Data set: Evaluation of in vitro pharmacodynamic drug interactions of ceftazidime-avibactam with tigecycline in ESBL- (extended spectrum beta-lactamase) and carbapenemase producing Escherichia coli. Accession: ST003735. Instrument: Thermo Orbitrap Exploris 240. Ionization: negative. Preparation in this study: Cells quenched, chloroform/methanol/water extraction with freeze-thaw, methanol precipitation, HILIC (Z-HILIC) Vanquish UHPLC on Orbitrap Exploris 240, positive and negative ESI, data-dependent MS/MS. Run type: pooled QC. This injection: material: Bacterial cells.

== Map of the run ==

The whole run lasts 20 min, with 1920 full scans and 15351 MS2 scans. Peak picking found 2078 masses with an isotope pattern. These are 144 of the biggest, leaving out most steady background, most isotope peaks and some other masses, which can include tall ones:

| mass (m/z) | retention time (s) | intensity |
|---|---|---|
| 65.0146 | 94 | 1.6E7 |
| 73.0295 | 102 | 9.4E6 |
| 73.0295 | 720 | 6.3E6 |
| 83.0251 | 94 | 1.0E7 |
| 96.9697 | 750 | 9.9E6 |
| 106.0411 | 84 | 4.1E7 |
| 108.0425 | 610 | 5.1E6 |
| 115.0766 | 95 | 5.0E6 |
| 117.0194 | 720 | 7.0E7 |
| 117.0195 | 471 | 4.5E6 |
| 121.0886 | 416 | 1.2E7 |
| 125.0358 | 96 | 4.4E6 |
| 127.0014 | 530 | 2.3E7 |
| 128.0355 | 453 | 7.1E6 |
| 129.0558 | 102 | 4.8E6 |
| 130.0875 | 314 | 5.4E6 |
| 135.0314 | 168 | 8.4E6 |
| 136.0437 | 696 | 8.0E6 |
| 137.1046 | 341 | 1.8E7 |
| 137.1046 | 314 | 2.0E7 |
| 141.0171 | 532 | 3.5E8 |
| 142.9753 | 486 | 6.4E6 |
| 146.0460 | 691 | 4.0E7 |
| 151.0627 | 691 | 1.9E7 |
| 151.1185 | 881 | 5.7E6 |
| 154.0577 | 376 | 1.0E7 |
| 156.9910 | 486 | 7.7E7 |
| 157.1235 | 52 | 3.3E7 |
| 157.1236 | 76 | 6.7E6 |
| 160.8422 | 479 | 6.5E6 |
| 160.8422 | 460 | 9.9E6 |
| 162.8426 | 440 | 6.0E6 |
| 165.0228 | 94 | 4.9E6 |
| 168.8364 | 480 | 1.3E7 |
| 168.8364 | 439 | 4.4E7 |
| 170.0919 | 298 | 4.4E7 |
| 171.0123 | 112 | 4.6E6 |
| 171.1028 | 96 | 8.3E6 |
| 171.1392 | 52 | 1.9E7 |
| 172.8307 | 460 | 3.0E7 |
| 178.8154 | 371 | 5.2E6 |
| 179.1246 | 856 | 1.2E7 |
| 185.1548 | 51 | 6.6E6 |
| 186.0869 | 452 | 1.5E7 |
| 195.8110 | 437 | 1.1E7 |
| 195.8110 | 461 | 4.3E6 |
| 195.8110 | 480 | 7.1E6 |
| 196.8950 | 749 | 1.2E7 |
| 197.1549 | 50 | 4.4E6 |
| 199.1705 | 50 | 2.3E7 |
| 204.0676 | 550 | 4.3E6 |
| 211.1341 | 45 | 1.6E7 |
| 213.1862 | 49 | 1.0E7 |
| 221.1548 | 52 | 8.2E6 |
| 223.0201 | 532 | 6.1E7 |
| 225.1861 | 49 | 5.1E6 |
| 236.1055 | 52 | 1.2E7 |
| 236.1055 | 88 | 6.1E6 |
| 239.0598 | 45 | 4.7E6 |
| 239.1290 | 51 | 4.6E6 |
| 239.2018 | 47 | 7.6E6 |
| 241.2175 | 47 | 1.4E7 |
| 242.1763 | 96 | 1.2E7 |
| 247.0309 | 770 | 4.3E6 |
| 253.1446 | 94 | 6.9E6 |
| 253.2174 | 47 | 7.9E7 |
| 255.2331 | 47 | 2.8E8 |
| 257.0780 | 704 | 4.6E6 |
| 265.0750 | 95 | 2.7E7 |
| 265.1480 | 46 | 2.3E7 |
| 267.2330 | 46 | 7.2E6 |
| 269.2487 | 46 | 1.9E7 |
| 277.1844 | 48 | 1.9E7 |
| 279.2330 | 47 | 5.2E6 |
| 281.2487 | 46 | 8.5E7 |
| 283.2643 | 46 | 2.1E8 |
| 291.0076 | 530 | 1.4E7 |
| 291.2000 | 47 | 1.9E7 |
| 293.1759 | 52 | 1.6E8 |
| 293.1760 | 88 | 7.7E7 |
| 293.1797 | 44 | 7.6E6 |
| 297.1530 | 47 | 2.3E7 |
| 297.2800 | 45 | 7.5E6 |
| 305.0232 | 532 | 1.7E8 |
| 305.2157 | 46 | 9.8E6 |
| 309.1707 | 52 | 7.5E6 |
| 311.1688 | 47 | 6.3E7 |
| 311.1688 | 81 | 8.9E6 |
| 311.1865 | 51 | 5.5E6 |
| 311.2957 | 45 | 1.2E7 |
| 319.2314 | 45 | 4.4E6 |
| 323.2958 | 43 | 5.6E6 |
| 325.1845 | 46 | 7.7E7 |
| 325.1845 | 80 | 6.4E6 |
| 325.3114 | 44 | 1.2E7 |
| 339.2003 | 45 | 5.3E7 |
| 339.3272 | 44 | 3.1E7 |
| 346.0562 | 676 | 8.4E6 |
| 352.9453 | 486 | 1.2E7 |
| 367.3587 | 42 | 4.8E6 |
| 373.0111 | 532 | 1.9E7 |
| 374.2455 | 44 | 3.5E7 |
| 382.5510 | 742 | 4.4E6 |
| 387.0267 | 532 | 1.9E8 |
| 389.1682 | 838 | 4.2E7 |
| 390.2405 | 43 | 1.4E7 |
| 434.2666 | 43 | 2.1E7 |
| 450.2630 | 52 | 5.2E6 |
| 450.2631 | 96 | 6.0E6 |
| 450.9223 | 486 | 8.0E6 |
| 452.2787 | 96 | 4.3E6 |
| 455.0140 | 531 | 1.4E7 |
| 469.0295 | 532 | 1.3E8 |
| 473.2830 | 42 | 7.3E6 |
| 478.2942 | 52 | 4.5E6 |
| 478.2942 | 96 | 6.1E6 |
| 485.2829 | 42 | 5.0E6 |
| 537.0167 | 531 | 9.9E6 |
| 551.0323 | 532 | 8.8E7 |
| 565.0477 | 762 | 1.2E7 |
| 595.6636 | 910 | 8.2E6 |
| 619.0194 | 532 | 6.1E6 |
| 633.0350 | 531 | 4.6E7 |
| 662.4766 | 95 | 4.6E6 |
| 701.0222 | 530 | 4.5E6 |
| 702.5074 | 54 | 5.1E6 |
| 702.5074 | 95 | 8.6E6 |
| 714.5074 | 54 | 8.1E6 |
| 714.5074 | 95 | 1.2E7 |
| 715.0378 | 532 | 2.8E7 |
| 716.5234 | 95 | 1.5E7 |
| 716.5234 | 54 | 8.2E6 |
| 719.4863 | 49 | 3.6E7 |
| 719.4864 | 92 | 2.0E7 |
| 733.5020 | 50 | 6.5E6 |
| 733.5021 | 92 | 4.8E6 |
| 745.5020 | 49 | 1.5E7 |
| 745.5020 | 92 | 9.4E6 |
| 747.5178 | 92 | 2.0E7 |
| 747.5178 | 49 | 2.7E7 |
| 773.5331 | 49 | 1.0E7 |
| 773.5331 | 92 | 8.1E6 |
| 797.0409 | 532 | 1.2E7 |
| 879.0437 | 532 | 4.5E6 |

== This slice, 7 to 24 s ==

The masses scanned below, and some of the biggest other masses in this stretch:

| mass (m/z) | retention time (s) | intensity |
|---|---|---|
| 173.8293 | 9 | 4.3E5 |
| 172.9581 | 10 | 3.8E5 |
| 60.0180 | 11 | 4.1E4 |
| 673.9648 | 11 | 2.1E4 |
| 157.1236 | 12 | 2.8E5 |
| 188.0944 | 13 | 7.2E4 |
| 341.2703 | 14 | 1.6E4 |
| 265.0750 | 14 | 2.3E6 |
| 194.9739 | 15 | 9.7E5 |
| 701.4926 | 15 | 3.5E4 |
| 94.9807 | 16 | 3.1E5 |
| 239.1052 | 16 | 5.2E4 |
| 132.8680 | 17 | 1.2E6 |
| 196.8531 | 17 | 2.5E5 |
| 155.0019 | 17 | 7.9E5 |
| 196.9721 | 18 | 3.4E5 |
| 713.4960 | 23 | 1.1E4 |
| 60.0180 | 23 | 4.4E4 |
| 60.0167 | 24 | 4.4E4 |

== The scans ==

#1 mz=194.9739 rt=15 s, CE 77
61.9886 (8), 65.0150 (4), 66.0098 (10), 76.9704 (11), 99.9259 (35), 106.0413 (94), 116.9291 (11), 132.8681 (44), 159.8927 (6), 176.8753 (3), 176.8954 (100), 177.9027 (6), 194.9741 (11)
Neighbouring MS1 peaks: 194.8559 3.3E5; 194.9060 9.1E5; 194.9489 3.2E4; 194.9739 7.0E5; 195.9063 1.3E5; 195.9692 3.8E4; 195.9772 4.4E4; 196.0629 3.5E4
Likely inorganic or metal-containing ion. The spectrum may be mixed.

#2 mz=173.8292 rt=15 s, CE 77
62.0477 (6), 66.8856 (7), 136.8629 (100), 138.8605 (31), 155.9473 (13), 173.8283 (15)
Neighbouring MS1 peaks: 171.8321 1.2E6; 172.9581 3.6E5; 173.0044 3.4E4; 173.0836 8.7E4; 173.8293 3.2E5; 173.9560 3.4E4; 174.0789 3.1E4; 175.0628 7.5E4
Likely inorganic or metal-containing ion.

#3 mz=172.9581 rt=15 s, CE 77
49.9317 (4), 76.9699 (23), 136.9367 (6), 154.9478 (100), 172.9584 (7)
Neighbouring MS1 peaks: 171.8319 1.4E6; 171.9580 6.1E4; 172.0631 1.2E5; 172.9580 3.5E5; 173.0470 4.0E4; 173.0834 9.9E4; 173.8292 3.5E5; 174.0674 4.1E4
Composition C2H5O5S2-; not identified further. A better scan would help confirm this.
Fragment ions: 172.9584 C2H5O5S2- precursor; 154.9478 C2H3O4S2- loss of H2O; 136.9367 C2HO3S2- loss of 2 H2O; 76.9699 CHO2S- loss of CH4O3S

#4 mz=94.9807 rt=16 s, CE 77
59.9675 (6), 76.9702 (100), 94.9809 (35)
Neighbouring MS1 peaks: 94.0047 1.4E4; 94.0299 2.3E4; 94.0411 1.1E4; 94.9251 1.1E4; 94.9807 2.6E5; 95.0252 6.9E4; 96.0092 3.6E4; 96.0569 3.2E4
CH3O3S-; most likely CH4O3S as [M-H]-. No structure assigned. A better scan would help confirm this.
Fragment ions: 94.9809 CH3O3S- precursor; 76.9702 CHO2S- loss of H2O
Possible structures for CH4O3S [M-H]- (probability): Methanesulfonic acid, CS(=O)(=O)O (0.29); C=S(=O)(O)O (0.04); none of these (0.67)

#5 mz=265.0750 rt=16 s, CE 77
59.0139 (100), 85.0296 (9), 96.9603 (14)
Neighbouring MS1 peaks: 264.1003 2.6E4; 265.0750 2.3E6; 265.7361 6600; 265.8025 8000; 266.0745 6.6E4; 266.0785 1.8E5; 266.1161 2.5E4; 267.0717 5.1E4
Composition C10H17O6S-; not identified further. A better scan would help confirm this.
Fragment ions: 96.9603 HO4S- loss of C10H16O2; 85.0296 C4H5O2- loss of C6H12O4S; 59.0139 C2H3O2-

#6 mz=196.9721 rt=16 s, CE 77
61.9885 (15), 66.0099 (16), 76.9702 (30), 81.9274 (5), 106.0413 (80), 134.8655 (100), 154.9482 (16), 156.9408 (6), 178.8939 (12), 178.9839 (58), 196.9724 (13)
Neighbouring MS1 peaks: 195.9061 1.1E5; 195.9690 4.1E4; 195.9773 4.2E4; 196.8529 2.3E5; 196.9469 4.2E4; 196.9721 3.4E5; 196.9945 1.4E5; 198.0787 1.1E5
Likely inorganic or metal-containing ion. The spectrum may be mixed.

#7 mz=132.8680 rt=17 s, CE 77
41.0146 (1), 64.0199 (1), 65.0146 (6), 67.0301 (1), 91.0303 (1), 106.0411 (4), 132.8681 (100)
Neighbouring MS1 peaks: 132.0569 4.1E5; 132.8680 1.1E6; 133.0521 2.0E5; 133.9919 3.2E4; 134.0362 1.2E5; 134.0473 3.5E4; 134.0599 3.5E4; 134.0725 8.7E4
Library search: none. Formula: undetermined.

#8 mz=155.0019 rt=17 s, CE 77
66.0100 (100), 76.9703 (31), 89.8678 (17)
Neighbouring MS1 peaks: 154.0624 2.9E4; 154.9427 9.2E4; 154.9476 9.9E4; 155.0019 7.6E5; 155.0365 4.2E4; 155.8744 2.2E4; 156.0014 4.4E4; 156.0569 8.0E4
Ion formula probably C3H7O5S-. A better scan would help confirm this.

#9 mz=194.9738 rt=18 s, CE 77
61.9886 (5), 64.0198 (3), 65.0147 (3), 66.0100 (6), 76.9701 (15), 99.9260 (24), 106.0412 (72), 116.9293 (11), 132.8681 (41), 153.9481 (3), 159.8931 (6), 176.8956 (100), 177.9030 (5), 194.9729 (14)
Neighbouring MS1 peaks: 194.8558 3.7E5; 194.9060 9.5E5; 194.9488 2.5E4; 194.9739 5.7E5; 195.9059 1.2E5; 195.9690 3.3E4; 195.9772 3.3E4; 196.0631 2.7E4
Likely inorganic or metal-containing ion. The spectrum may be mixed.

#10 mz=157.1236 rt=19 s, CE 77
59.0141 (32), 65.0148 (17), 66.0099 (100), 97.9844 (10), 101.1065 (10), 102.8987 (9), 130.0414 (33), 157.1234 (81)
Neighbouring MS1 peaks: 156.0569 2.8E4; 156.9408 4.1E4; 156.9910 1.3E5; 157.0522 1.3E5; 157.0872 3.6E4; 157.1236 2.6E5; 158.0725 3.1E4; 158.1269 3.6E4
C9H17O2-; most likely C9H18O2 as [M-H]-. No structure assigned. The spectrum may be mixed.

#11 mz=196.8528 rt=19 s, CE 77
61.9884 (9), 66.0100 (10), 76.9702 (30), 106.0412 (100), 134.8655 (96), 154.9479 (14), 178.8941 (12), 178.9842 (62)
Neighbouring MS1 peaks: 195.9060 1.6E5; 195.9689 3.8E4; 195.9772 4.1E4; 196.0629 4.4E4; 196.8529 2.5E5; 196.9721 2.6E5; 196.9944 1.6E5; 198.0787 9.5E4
Likely inorganic or metal-containing ion. The spectrum may be mixed.

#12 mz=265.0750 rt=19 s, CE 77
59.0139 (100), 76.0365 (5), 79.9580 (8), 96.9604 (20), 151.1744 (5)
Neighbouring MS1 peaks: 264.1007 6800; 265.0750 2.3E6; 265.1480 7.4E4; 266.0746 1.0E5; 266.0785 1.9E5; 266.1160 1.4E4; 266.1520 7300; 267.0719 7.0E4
Ion formula probably C10H17O6S-. A better scan would help confirm this.
Fragment ions: 96.9604 HO4S- loss of C10H16O2; 59.0139 C2H3O2-

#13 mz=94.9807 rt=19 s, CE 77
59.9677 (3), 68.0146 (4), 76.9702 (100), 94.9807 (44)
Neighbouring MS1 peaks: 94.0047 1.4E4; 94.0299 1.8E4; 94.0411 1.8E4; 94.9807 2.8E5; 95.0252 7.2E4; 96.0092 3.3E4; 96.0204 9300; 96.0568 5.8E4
CH3O3S-; most likely CH4O3S as [M-H]-. No structure assigned. A better scan would help confirm this.
Fragment ions: 94.9807 CH3O3S- precursor; 76.9702 CHO2S- loss of H2O
Possible structures for CH4O3S [M-H]- (probability): Methanesulfonic acid, CS(=O)(=O)O (0.29); C=S(=O)(O)O (0.05); hydroxymethanesulfinic acid, O=S(O)CO (0.03); none of these (0.63)

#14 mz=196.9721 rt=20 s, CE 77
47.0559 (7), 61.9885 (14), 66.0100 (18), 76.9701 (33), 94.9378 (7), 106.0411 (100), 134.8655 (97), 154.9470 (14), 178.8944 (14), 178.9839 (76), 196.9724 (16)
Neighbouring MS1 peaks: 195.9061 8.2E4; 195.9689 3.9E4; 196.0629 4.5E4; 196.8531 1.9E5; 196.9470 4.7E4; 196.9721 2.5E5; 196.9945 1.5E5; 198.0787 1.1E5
Likely inorganic or metal-containing ion. The spectrum may be mixed.

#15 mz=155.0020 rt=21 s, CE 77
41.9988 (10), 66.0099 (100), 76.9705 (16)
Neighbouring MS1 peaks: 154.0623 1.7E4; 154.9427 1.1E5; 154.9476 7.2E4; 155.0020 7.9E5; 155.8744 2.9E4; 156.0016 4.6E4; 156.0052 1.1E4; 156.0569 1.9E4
Ion formula probably C3H7O5S-. A better scan would help confirm this. Some main peaks are unassigned, so the spectrum may be mixed.

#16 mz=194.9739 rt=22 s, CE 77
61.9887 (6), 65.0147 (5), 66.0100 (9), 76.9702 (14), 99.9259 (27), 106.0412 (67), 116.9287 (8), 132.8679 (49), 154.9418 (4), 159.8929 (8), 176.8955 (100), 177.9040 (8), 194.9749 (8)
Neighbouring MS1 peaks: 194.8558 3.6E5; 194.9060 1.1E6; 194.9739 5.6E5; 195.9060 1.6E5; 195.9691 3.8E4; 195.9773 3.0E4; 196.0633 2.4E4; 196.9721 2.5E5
Likely inorganic or metal-containing ion. The spectrum may be mixed.

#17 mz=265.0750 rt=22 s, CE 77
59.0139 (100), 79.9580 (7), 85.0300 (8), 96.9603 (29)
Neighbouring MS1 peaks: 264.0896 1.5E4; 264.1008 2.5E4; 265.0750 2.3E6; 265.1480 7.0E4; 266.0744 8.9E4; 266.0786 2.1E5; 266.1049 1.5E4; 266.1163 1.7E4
C10H17O6S-; most likely C10H18O6S as [M-H]-. No structure assigned. A better scan would help confirm this.
Fragment ions: 96.9603 HO4S- loss of C10H16O2; 85.0300 C4H5O2- loss of C6H12O4S; 59.0139 C2H3O2-

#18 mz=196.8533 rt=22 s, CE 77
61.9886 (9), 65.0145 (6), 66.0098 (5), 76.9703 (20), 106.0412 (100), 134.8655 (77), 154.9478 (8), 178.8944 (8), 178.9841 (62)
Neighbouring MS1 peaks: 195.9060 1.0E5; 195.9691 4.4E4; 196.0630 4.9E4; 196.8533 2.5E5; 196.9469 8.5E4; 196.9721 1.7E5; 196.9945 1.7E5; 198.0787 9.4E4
Likely inorganic or metal-containing ion. The spectrum may be mixed.

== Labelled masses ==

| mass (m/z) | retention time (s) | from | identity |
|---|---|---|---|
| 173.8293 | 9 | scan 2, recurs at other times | probably an inorganic or metal-containing ion (perhaps background, or a peak's tail) |
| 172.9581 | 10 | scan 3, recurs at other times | probably C2H5O5S2- (perhaps background, or a peak's tail) |
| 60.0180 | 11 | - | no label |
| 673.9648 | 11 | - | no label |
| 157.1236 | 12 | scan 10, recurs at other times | probably C9H18O2 [M-H]- (the spectrum may be mixed) (perhaps background, or a peak's tail) |
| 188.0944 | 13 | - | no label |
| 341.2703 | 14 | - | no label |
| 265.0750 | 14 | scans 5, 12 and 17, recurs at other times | probably C10H18O6S [M-H]- (perhaps background, or a peak's tail) |
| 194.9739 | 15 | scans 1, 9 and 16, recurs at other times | probably an inorganic or metal-containing ion (perhaps background, or a peak's tail) |
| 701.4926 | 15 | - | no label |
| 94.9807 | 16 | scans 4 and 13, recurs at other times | probably CH4O3S [M-H]- (perhaps background, or a peak's tail) |
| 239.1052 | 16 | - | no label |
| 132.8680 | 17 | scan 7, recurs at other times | no label (perhaps background, or a peak's tail) |
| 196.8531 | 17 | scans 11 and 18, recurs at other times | probably an inorganic or metal-containing ion (perhaps background, or a peak's tail) |
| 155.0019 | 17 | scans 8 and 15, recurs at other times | tentatively C3H7O5S- (perhaps background, or a peak's tail) |
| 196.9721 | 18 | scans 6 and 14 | probably an inorganic or metal-containing ion |
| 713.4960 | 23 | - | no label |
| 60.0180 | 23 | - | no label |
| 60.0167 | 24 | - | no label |